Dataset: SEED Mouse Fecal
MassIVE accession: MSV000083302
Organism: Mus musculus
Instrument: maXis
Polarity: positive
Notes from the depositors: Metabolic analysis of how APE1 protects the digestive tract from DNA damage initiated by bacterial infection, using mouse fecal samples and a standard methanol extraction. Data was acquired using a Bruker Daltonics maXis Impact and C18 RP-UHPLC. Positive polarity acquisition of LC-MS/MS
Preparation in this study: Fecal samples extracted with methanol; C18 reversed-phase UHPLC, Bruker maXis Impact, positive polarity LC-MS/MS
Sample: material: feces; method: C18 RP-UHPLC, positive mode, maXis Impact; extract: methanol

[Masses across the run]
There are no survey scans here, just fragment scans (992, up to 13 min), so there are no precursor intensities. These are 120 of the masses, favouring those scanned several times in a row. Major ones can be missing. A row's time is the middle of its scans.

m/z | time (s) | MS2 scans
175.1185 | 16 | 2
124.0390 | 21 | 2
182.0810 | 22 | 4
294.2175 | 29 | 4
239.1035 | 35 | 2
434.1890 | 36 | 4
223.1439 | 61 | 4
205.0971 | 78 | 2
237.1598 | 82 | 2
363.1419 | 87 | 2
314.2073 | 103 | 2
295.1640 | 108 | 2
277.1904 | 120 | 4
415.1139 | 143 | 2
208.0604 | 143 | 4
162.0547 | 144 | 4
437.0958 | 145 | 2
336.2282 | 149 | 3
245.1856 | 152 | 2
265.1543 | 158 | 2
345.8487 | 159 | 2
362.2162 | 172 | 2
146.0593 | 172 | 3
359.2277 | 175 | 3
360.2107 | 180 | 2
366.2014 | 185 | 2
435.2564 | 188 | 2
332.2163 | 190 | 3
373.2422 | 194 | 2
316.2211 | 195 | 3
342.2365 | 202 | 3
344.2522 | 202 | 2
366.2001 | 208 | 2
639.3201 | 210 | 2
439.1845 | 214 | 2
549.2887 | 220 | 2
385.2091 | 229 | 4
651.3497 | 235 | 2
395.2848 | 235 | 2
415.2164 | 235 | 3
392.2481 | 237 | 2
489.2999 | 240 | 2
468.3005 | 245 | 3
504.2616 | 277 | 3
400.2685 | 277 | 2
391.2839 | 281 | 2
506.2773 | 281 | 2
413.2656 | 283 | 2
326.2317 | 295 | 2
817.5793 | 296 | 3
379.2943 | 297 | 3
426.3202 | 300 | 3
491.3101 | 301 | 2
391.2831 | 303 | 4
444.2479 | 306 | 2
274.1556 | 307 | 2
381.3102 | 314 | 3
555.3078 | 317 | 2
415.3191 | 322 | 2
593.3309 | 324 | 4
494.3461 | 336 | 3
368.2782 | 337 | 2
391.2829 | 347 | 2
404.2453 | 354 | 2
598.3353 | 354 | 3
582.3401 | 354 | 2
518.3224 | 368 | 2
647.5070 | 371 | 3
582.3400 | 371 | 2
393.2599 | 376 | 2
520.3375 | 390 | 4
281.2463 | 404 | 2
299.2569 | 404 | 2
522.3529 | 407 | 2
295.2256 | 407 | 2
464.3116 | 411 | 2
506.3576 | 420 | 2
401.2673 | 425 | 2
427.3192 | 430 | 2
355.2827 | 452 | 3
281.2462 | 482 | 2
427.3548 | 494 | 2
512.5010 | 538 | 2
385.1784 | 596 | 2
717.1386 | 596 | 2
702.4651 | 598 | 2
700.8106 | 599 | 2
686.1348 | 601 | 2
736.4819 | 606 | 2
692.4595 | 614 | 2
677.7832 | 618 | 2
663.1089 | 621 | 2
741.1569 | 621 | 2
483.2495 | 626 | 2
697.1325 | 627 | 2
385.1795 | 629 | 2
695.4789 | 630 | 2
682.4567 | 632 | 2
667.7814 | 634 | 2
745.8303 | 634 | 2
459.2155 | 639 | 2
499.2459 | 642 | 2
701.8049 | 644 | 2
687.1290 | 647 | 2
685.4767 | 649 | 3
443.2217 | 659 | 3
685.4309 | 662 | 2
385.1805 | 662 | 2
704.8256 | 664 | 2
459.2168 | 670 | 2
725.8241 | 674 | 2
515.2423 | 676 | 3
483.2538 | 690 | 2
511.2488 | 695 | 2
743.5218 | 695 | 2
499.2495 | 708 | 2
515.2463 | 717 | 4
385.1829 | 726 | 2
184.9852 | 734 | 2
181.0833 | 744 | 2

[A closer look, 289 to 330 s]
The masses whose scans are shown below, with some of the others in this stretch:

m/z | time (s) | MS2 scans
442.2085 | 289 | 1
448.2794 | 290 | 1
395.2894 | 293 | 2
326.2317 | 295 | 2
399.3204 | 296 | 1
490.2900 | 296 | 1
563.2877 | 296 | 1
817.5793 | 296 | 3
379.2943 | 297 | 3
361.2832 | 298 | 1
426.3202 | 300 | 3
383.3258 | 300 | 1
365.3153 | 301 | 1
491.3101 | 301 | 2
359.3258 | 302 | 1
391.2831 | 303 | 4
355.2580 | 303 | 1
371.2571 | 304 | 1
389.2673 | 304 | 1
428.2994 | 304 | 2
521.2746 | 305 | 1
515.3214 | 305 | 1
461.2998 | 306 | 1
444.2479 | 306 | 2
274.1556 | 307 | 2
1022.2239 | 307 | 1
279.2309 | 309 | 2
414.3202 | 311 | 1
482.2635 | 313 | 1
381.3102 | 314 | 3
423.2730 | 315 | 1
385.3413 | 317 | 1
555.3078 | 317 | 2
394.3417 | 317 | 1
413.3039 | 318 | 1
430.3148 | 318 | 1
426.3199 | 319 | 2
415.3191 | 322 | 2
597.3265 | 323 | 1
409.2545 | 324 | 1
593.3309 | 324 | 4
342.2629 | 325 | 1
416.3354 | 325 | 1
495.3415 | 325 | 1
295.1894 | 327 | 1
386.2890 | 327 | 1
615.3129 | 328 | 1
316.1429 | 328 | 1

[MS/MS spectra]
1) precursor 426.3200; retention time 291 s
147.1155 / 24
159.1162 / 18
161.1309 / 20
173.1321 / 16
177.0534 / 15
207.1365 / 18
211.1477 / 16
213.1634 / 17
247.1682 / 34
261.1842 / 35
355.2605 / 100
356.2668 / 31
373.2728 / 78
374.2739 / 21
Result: Formula C24H40O5, ion [M+NH4]+. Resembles cholic acid (CC(CCC(=O)O)C1CCC2C3C(O)CC4CC(O)CCC4(C)C3CC(O)C12C) but not peak for peak; possibly an isomer.
Peak assignments:
  373.2728 = C24H37O3+ (2 H2O + NH3 lost)
  355.2605 = C24H35O2+
  213.1634 = C16H21+
  173.1321 = C13H17+
  161.1309 = C12H17+
  159.1162 = C12H15+
  147.1155 = C11H15+

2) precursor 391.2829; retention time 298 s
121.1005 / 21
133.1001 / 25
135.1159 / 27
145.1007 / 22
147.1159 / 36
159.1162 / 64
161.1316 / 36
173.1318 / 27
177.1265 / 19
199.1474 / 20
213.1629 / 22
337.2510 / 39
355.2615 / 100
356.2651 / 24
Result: Appears at about the same time as scan 1, and the two masses fit one molecule, C24H40O5, as [M+NH4]+ there and [M+H-H2O]+ here. The ion is then C24H39O4+.
Possible structures (probability):
  CC(CCC(=O)O)C1CCC2C3CC(=O)C4CC(O)CCC4(C)C3CCC12C as [M+H]+ 16%
  3beta,7beta-Dihydroxychol-5-en-24-oic Acid, CC(CCC(=O)O)C1CCC2C3C(O)C=C4CC(O)CCC4(C)C3CCC12C as [M+H]+ 6%
  Muricholic acid, CC(CCC(=O)O)C1CCC2C3C(O)C(O)C4CC(O)CCC4(C)C3CCC12C as [M+H-H2O]+ 4%
  12alpha-hydroxy-3-oxo-5beta-cholan-24-oate, CC(CCC(=O)O)C1CCC2C3CCC4CC(=O)CCC4(C)C3CC(O)C12C as [M+H]+ 4%
  none of these 70%
Peak assignments:
  355.2615 = C24H35O2+ (2 H2O lost)
  337.2510 = C24H33O+ (3 H2O lost)
  213.1629 = C16H21+ (C8H18O4 lost)
  199.1474 = C15H19+ (C9H20O4 lost)
  177.1265 = C12H17O+
  173.1318 = C13H17+
  161.1316 = C12H17+
  159.1162 = C12H15+
  147.1159 = C11H15+
  145.1007 = C11H13+
  135.1159 = C10H15+
  133.1001 = C10H13+
  121.1005 = C9H13+

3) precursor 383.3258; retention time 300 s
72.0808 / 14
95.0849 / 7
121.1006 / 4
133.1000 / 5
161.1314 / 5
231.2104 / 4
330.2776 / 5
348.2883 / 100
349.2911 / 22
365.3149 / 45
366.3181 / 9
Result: Likely formula C22H42N2O3 ([M+H]+, ion C22H43N2O3+). (p = 0.85).
Peak assignments:
  365.3149 = C22H41N2O2+ (H2O lost)
  348.2883 = C22H38NO2+ (H2O + NH3 lost)
  330.2776 = C22H36NO+ (2 H2O + NH3 lost)
  161.1314 = C12H17+
  133.1000 = C10H13+
  121.1006 = C9H13+
  95.0849 = C7H11+
  72.0808 = C4H10N+

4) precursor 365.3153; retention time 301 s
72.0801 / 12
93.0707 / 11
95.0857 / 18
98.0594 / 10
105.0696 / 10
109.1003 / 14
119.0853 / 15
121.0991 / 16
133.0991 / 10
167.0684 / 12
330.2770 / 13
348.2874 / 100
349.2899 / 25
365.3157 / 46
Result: Comes out with scan 3, and together they fit one molecule, C22H42N2O3, as [M+H]+ there and [M+H-H2O]+ here. The ion is then C22H41N2O2+.
Peak assignments:
  365.3157 = C22H41N2O2+ (precursor)
  348.2874 = C22H38NO2+ (NH3 lost)
  119.0853 = C9H11+
  109.1003 = C8H13+
  105.0696 = C8H9+
  98.0594 = C5H8NO+
  95.0857 = C7H11+

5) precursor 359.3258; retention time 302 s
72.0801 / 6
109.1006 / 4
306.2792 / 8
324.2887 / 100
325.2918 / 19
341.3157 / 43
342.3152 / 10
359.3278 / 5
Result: Likely formula C20H42N2O3 ([M+H]+, ion C20H43N2O3+). (p = 0.97).
Possible structures for C20H42N2O3 [M+H]+ (probability):
  NCCCCNC(=O)CCCCCCCCC(O)CCCCCCO (in silico) 9%
  NCCCCNC(=O)CCCCCCCC(O)CCCCCCCO (in silico) 7%
  none of these 84%
Peak assignments:
  359.3278 = C20H43N2O3+ (precursor)
  341.3157 = C20H41N2O2+ (H2O lost)
  324.2887 = C20H38NO2+ (H2O + NH3 lost)
  109.1006 = C8H13+
  72.0801 = C4H10N+

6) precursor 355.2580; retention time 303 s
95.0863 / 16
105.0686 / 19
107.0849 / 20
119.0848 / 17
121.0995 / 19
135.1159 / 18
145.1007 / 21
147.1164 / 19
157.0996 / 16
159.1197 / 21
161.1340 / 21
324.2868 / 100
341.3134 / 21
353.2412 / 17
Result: Small ions: 147.1164 C11H15+, 145.1007 C11H13+, 135.1159 C10H15+, 119.0848 C9H11+, 107.0849 C8H11+, 105.0686 C8H9+.

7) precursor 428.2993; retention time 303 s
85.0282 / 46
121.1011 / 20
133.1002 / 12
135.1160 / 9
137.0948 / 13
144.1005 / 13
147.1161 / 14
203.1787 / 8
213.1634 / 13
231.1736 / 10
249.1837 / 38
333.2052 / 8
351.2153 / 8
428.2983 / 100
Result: [M+H]+ of CAR 16:2;O2, C23H41NO6 (rule-based lipid annotation). The places of the oxygens and of any double bond are not determined.
Peak assignments:
  428.2983 = C23H42NO6+ (precursor)
  351.2153 = C20H31O5+
  333.2052 = C20H29O4+
  249.1837 = C16H25O2+ (C7H17NO4 lost)
  231.1736 = C16H23O+
  213.1634 = C16H21+
  203.1787 = C15H23+
  147.1161 = C11H15+
  144.1005 = C7H14NO2+
  137.0948 = C9H13O+
  135.1160 = C10H15+
  133.1002 = C10H13+
  121.1011 = C9H13+
  85.0282 = C4H5O2+

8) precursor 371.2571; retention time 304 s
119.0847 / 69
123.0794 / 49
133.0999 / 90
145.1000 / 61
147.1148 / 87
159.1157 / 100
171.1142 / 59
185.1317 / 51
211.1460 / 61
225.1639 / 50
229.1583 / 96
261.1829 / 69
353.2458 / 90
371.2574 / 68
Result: Ion formula C24H35O3+; adduct and structure open. (p = 1.00).
Peak assignments:
  371.2574 = C24H35O3+ (precursor)
  353.2458 = C24H33O2+ (H2O lost)
  261.1829 = C17H25O2+ (C7H10O lost)
  229.1583 = C16H21O+ (C8H14O2 lost)
  211.1460 = C16H19+ (C8H16O3 lost)
  185.1317 = C14H17+ (C10H18O3 lost)
  159.1157 = C12H15+
  145.1000 = C11H13+
  133.0999 = C10H13+
  123.0794 = C8H11O+
  119.0847 = C9H11+

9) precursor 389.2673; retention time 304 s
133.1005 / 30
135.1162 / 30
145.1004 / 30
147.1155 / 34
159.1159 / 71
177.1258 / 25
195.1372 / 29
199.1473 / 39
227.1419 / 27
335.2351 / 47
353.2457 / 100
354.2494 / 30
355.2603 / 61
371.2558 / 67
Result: Ion formula C24H37O4+; adduct and structure open. (p = 1.00). Likely class: Steroids and steroid derivatives.
Peak assignments:
  371.2558 = C24H35O3+ (H2O lost)
  353.2457 = C24H33O2+ (2 H2O lost)
  335.2351 = C24H31O+ (3 H2O lost)
  227.1419 = C16H19O+ (C8H18O3 lost)
  199.1473 = C15H19+ (C9H18O4 lost)
  195.1372 = C12H19O2+ (C12H18O2 lost)
  177.1258 = C12H17O+
  159.1159 = C12H15+
  147.1155 = C11H15+
  145.1004 = C11H13+
  135.1162 = C10H15+
  133.1005 = C10H13+

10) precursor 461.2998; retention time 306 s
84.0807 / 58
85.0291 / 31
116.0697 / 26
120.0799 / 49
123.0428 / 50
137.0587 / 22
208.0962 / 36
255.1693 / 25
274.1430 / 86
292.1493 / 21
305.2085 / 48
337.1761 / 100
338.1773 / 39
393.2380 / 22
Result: Likely formula C26H40N2O5 ([M+H]+, ion C26H41N2O5+). A better scan would help confirm this. (p = 0.81).
Peak assignments:
  393.2380 = C21H33N2O5+ (C5H8 lost)
  305.2085 = C19H29O3+ (C7H12N2O2 lost)
  274.1430 = C16H20NO3+ (C10H21NO2 lost)
  255.1693 = C13H23N2O3+
  208.0962 = C11H14NO3+
  137.0587 = C8H9O2+
  123.0428 = C7H7O2+
  120.0799 = C8H10N+
  116.0697 = C5H10NO2+
  84.0807 = C5H10N+

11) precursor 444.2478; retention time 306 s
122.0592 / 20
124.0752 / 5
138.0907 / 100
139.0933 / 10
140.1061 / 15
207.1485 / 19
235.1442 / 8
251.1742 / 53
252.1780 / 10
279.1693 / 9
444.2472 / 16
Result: Small ions: 140.1061 C8H14NO+, 138.0907 C8H12NO+.

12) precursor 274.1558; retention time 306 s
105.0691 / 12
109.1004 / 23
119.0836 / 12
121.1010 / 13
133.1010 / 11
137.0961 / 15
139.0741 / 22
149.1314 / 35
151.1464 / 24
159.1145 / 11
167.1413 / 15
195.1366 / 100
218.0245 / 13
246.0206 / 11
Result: Small ions: 149.1314 C11H17+, 137.0961 C9H13O+, 133.1010 C10H13+, 121.1010 C9H13+, 109.1004 C8H13+, 105.0691 C8H9+.

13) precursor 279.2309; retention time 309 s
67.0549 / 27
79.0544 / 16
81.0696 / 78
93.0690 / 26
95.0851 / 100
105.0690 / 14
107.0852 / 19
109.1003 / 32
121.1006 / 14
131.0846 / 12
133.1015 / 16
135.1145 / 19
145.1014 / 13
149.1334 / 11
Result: Ion formula C18H31O2+; adduct and structure open. (p = 1.00).
Peak assignments:
  131.0846 = C10H11+
  121.1006 = C9H13+ (C9H18O2 lost)
  109.1003 = C8H13+ (C10H18O2 lost)
  107.0852 = C8H11+ (C10H20O2 lost)
  105.0690 = C8H9+ (C10H22O2 lost)
  95.0851 = C7H11+ (C11H20O2 lost)
  93.0690 = C7H9+ (C11H22O2 lost)
  81.0696 = C6H9+ (C12H22O2 lost)
  79.0544 = C6H7+
  67.0549 = C5H7+

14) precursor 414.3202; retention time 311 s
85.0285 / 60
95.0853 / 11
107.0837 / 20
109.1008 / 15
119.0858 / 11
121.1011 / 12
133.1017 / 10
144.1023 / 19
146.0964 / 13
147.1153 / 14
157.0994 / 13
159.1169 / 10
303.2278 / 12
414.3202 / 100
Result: acylcarnitine; CAR 16:1;O; C23H43NO5; [M+H]+.
Peak assignments:
  414.3202 = C23H44NO5+ (precursor)
  159.1169 = C12H15+
  157.0994 = C12H13+
  147.1153 = C11H15+
  146.0964 = C10H12N+
  121.1011 = C9H13+
  119.0858 = C9H11+
  109.1008 = C8H13+
  95.0853 = C7H11+
  85.0285 = C4H5O2+

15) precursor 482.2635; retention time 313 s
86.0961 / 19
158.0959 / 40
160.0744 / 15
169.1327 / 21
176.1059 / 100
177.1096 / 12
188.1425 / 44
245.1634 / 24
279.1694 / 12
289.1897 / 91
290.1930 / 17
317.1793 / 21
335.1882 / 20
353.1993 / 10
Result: Small ions: 169.1327 C9H17N2O+, 158.0959 C11H12N+, 86.0961 C5H12N+. Possible markers: 86.0961 (leucine or isoleucine immonium).

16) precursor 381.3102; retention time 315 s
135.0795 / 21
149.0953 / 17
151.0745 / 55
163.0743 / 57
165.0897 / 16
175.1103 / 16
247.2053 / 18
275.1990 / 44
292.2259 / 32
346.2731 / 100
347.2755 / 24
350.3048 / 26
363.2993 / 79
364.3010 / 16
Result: Best ion formula, uncertain: C22H41N2O3+. (p = 0.55).
Peak assignments:
  363.2993 = C22H39N2O2+ (H2O lost)
  346.2731 = C22H36NO2+ (H2O + NH3 lost)
  292.2259 = C18H30NO2+ (C4H11NO lost)
  247.2053 = C17H27O+ (C5H14N2O2 lost)
  175.1103 = C12H15O+
  165.0897 = C10H13O2+
  163.0743 = C10H11O2+
  151.0745 = C9H11O2+
  149.0953 = C10H13O+
  135.0795 = C9H11O+

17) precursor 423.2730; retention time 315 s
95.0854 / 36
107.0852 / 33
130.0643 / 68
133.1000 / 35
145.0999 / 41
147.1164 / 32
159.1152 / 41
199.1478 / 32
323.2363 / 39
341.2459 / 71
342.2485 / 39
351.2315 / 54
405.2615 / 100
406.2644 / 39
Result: Likely formula C24H38O6 ([M+H]+, ion C24H39O6+). (p = 0.93).
Peak assignments:
  405.2615 = C24H37O5+ (H2O lost)
  351.2315 = C24H31O2+
  341.2459 = C23H33O2+
  323.2363 = C23H31O+
  199.1478 = C15H19+
  159.1152 = C12H15+
  147.1164 = C11H15+
  145.0999 = C11H13+
  133.1000 = C10H13+
  107.0852 = C8H11+
  95.0854 = C7H11+

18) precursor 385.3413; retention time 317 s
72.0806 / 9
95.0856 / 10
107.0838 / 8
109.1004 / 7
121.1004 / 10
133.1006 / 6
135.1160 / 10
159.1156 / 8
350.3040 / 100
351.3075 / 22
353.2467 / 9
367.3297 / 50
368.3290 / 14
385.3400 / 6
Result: Best ion formula, uncertain: C22H45N2O3+. (p = 0.69).
Peak assignments:
  385.3400 = C22H45N2O3+ (precursor)
  367.3297 = C22H43N2O2+ (H2O lost)
  350.3040 = C22H40NO2+ (H2O + NH3 lost)
  159.1156 = C12H15+
  135.1160 = C10H15+
  133.1006 = C10H13+
  121.1004 = C9H13+
  109.1004 = C8H13+
  95.0856 = C7H11+
  72.0806 = C4H10N+

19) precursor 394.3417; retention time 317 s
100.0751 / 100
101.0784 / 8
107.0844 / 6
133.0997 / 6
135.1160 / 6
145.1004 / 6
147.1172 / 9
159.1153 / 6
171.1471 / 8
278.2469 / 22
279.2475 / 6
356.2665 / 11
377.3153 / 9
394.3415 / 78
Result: Likely formula C23H43N3O2 ([M+H]+, ion C23H44N3O2+). (p = 0.77).
Possible structures for C23H43N3O2 [M+H]+ (probability):
  CCCCCC=CCC=CCCCC(=O)NCCCCNCCCNC(C)=O (in silico) 14%
  none of these 86%
Peak assignments:
  394.3415 = C23H44N3O2+ (precursor)
  377.3153 = C23H41N2O2+ (NH3 lost)
  278.2469 = C18H32NO+ (C5H12N2O lost)
  159.1153 = C12H15+
  145.1004 = C11H13+
  135.1160 = C10H15+
  133.0997 = C10H13+
  107.0844 = C8H11+
  100.0751 = C5H10NO+

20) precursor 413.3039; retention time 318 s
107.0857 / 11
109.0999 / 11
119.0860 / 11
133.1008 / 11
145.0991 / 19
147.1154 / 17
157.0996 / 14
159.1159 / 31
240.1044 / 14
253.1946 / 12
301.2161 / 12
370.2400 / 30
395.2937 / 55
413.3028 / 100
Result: Ion formula C27H41O3+; adduct and structure open. (p = 0.99). Likely class: Steroids and steroid derivatives.
Possible structures (probability):
  Calcipotriol, C=C1C(=CC=C2CCCC3(C)C2CCC3C(C)C=CC(O)C2CC2)CC(O)CC1O as [M+H]+ 16%
  7beta,12alpha-Dihydroxy-3-oxo-5beta-cholestan-26-oic acid, CC(CCCC(C)C1CCC2C3C(O)CC4CC(=O)CCC4(C)C3CC(O)C12C)C(=O)O as [M+H-2H2O]+ 11%
  C=CCOC(=O)CCC(C)C1CCC2C3C(O)CC4CC(O)CCC4(C)C3CC(O)C12C as [M+H-2H2O]+ 3%
  none of these 70%
Peak assignments:
  413.3028 = C27H41O3+ (precursor)
  395.2937 = C27H39O2+ (H2O lost)
  301.2161 = C20H29O2+ (C7H12O lost)
  253.1946 = C19H25+ (C8H16O3 lost)
  159.1159 = C12H15+
  157.0996 = C12H13+
  147.1154 = C11H15+
  133.1008 = C10H13+
  109.0999 = C8H13+
  107.0857 = C8H11+

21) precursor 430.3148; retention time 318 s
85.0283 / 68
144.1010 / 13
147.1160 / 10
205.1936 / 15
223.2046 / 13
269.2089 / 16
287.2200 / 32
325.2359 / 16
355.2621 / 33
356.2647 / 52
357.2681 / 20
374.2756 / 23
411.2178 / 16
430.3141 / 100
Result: CAR 16:1;O2, C23H43NO6, [M+H]+; acylcarnitine by its class-specific fragments.
Peak assignments:
  430.3141 = C23H44NO6+ (precursor)
  325.2359 = C19H33O4+ (C4H11NO2 lost)
  287.2200 = C16H31O4+ (C7H13NO2 lost)
  269.2089 = C16H29O3+ (C7H15NO3 lost)
  223.2046 = C15H27O+
  205.1936 = C15H25+
  147.1160 = C11H15+
  144.1010 = C7H14NO2+
  85.0283 = C4H5O2+

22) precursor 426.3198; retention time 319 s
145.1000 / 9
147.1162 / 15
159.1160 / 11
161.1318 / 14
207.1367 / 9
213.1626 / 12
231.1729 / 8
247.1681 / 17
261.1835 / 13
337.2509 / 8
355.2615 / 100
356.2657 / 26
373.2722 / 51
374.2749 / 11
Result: C24H40O5, [M+NH4]+: cholic acid or an isomer (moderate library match). CC(CCC(=O)O)C1CCC2C3C(O)CC4CC(O)CCC4(C)C3CC(O)C12C.
Peak assignments:
  373.2722 = C24H37O3+ (2 H2O + NH3 lost)
  355.2615 = C24H35O2+
  337.2509 = C24H33O+
  213.1626 = C16H21+
  161.1318 = C12H17+
  159.1160 = C12H15+
  147.1162 = C11H15+
  145.1000 = C11H13+

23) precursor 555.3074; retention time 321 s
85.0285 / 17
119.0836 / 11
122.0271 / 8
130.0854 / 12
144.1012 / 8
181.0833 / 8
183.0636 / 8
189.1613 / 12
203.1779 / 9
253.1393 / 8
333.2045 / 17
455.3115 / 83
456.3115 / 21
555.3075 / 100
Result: Small ions: 144.1012 C7H14NO2+, 85.0285 C4H5O2+.

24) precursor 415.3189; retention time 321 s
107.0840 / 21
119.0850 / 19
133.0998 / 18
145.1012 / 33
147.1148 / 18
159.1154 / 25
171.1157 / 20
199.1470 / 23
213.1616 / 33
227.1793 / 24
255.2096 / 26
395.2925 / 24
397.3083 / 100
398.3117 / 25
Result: Level 2: trihydroxycholestanoic acid | C27H46O5 | [M+H-2H2O]+ | CC(CCCC(C)C1CCC2C3C(O)CC4CC(O)CCC4(C)C3CC(O)C12C)C(=O)O.
Peak assignments:
  397.3083 = C27H41O2+ (H2O lost)
  255.2096 = C19H27+ (C8H16O3 lost)
  227.1793 = C17H23+ (C10H20O3 lost)
  213.1616 = C16H21+
  199.1470 = C15H19+
  171.1157 = C13H15+
  159.1154 = C12H15+
  145.1012 = C11H13+
  133.0998 = C10H13+
  119.0850 = C9H11+
  107.0840 = C8H11+

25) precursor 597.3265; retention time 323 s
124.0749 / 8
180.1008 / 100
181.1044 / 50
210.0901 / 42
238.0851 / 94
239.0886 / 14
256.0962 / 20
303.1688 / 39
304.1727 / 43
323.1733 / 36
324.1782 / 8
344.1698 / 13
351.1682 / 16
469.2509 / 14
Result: Tentative formulas, best first: C32H45N4O7+ 0.16.

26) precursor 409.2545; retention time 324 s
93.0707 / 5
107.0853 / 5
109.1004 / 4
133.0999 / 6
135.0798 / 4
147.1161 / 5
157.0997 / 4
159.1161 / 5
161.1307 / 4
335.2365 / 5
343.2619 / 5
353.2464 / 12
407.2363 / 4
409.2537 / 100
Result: Small ions: 159.1161 C12H15+, 157.0997 C12H13+, 147.1161 C11H15+, 135.0798 C9H11O+, 133.0999 C10H13+, 109.1004 C8H13+, 107.0853 C8H11+. Tentative formulas, best first: C21H36F3O4+ 0.22.

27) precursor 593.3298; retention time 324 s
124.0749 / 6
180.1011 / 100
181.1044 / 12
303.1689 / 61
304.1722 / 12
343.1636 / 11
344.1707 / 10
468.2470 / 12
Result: Likely formula C33H44N4O6 ([M+H]+, ion C33H45N4O6+). (p = 0.99).
Possible structures for C33H44N4O6 [M+H]+ (probability):
  Urobilinogen, CCC1=C(C)C(Cc2[nH]c(Cc3[nH]c(CC4NC(=O)C(C)=C4CC)c(C)c3CCC(=O)O)c(CCC(=O)O)c2C)NC1=O 47%
  CCC1=C(C)C(Cc2[nH]c(Cc3[nH]c(CC4NC(=O)C(CC)=C4C)c(C)c3CCC(=O)O)c(CCC(=O)O)c2C)NC1=O 14%
  none of these 39%
Peak assignments:
  468.2470 = C26H34N3O5+ (C7H11NO lost)
  343.1636 = C19H23N2O4+
  303.1689 = C17H23N2O3+
  180.1011 = C10H14NO2+
  124.0749 = C7H10NO+

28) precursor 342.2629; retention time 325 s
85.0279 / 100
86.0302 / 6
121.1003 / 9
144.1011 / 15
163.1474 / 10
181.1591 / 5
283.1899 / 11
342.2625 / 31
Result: Level 3: CAR 12:1 | C19H35NO4 | [M+H]+.
Peak assignments:
  342.2625 = C19H36NO4+ (precursor)
  283.1899 = C16H27O4+ (C3H9N lost)
  163.1474 = C12H19+ (C7H17NO4 lost)
  144.1011 = C7H14NO2+ (C12H22O2 lost)
  121.1003 = C9H13+
  85.0279 = C4H5O2+

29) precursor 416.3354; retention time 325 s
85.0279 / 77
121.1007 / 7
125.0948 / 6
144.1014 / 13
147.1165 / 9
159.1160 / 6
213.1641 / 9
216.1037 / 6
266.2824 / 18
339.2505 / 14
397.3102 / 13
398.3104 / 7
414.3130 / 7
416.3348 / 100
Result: Lipid: CAR 16:0;O (C23H45NO5, [M+H]+). The places of the oxygens and of any double bond are not determined.
Peak assignments:
  416.3348 = C23H46NO5+ (precursor)
  339.2505 = C20H35O4+
  266.2824 = C18H36N+ (C5H10O5 lost)
  159.1160 = C12H15+
  147.1165 = C11H15+
  144.1014 = C7H14NO2+
  125.0948 = C8H13O+
  121.1007 = C9H13+
  85.0279 = C4H5O2+

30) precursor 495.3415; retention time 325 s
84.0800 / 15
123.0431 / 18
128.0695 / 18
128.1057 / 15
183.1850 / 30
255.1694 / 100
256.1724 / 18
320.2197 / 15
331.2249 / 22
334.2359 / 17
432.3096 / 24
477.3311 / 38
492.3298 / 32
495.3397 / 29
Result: Best ion formula, uncertain: C27H47N2O6+. (p = 0.83).
Peak assignments:
  477.3311 = C27H45N2O5+ (H2O lost)
  432.3096 = C26H42NO4+ (CH5NO2 lost)
  334.2359 = C20H32NO3+ (C7H15NO3 lost)
  331.2249 = C21H31O3+ (C6H16N2O3 lost)
  320.2197 = C19H30NO3+ (C8H17NO3 lost)
  255.1694 = C13H23N2O3+
  183.1850 = C11H23N2+
  128.1057 = C7H14NO+
  128.0695 = C6H10NO2+
  123.0431 = C7H7O2+
  84.0800 = C5H10N+

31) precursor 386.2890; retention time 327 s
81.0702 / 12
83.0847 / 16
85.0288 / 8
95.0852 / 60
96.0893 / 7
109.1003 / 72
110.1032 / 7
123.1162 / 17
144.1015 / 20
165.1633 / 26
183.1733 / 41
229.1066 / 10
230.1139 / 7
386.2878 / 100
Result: Likely formula C21H39NO5 ([M+H]+, ion C21H40NO5+). (p = 0.83).
Peak assignments:
  386.2878 = C21H40NO5+ (precursor)
  229.1066 = C11H17O5+ (C10H23N lost)
  183.1733 = C12H23O+
  165.1633 = C12H21+
  144.1015 = C7H14NO2+
  123.1162 = C9H15+
  109.1003 = C8H13+
  95.0852 = C7H11+
  85.0288 = C4H5O2+
  83.0847 = C6H11+
  81.0702 = C6H9+

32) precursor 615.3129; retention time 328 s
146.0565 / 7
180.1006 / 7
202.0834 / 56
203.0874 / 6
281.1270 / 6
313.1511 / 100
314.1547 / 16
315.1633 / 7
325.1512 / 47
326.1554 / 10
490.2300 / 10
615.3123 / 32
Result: Appears at about the same time as scan 27, and together they fit one molecule, C33H44N4O6, as [M+H]+ there and [M+Na]+ here. Tentatively Urobilinogen, CCC1=C(C)C(Cc2[nH]c(Cc3[nH]c(CC4NC(=O)C(C)=C4CC)c(C)c3CCC(=O)O)c(CCC(=O)O)c2C)NC1=O (C33H44N4O6, [M+Na]+). (p = 0.56).
Possible structures for C33H44N4O6 [M+Na]+ (probability):
  Urobilinogen, CCC1=C(C)C(Cc2[nH]c(Cc3[nH]c(CC4NC(=O)C(C)=C4CC)c(C)c3CCC(=O)O)c(CCC(=O)O)c2C)NC1=O 56%
  CCC1=C(C)C(Cc2[nH]c(Cc3[nH]c(CC4NC(=O)C(CC)=C4C)c(C)c3CCC(=O)O)c(CCC(=O)O)c2C)NC1=O 16%
  none of these 28%
Peak assignments:
  615.3123 = C33H44N4NaO6+ (precursor)
  325.1512 = C17H22N2NaO3+
  313.1511 = C16H22N2NaO3+
  281.1270 = C17H17N2O2+
  202.0834 = C10H13NNaO2+
  180.1006 = C10H14NO2+
  146.0565 = C7H9NNaO+

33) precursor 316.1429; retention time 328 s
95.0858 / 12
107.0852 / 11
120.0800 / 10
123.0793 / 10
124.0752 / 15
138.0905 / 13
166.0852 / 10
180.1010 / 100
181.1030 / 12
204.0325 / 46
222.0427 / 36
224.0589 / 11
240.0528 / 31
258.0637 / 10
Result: Small ions: 138.0905 C8H12NO+, 124.0752 C7H10NO+, 120.0800 C8H10N+, 107.0852 C8H11+, 95.0858 C7H11+.

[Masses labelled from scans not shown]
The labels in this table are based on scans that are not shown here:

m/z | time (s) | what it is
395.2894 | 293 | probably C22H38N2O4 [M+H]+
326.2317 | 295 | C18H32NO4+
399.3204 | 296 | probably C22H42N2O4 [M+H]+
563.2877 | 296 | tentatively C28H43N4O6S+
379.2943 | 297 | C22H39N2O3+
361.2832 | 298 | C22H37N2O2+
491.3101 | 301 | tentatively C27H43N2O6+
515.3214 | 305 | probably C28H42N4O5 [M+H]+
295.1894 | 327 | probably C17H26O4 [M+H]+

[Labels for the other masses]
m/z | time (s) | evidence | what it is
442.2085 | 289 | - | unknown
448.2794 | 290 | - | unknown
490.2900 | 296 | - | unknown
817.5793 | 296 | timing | probably [2M+H]+ of the molecule that gives 426.3202 (tentatively cholic acid or an isomer)
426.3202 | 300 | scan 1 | tentatively cholic acid or an isomer, C24H40O5 [M+NH4]+
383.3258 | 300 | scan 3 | probably C22H42N2O3 [M+H]+
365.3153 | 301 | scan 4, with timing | probably [M+H-H2O]+ of the molecule that gives 383.3258 (C22H42N2O3)
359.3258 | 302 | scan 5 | probably C20H42N2O3 [M+H]+
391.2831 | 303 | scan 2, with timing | probably [M+H-H2O]+ of the molecule that gives 426.3202 (tentatively cholic acid or an isomer)
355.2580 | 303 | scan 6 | unknown
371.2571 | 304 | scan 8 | C24H35O3+
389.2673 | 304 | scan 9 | C24H37O4+
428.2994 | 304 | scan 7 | CAR 16:2;O2, C23H41NO6 [M+H]+
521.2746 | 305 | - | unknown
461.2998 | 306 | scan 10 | probably C26H40N2O5 [M+H]+
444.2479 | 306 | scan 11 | unknown
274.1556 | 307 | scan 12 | unknown
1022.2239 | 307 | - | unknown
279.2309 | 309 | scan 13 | C18H31O2+
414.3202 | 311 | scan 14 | CAR 16:1;O, C23H43NO5 [M+H]+
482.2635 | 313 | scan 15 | unknown
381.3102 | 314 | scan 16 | tentatively C22H41N2O3+
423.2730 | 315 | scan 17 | probably C24H38O6 [M+H]+
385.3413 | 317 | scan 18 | tentatively C22H45N2O3+
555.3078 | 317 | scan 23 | unknown
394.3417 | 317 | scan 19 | probably C23H43N3O2 [M+H]+
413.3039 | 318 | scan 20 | C27H41O3+
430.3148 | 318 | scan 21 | CAR 16:1;O2, C23H43NO6 [M+H]+
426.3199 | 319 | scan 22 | tentatively cholic acid or an isomer, C24H40O5 [M+NH4]+
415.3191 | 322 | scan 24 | putatively trihydroxycholestanoic acid, C27H46O5 [M+H-2H2O]+
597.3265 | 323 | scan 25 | unknown
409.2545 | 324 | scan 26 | unknown
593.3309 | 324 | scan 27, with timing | probably [M+H]+ of the molecule that gives 615.3129 (tentatively Urobilinogen)
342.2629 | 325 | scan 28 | CAR 12:1, C19H35NO4 [M+H]+
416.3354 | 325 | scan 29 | CAR 16:0;O, C23H45NO5 [M+H]+
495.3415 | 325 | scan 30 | tentatively C27H47N2O6+
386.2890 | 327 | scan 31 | probably C21H39NO5 [M+H]+
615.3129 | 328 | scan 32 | tentatively Urobilinogen, C33H44N4O6 [M+Na]+
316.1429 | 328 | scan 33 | unknown

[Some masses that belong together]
- At 300 s, 3 masses probably come from one molecule, tentatively cholic acid or an isomer (C24H40O5): 426.3202 [M+NH4]+, 391.2831 [M+H-H2O]+ and 817.5793 [2M+H]+.
- At 300 s, 2 masses probably come from one molecule, C22H42N2O3: 383.3258 [M+H]+ and 365.3153 [M+H-H2O]+.
- At 328 s, 2 masses probably come from one molecule, tentatively Urobilinogen (C33H44N4O6): 615.3129 [M+Na]+ and 593.3309 [M+H]+.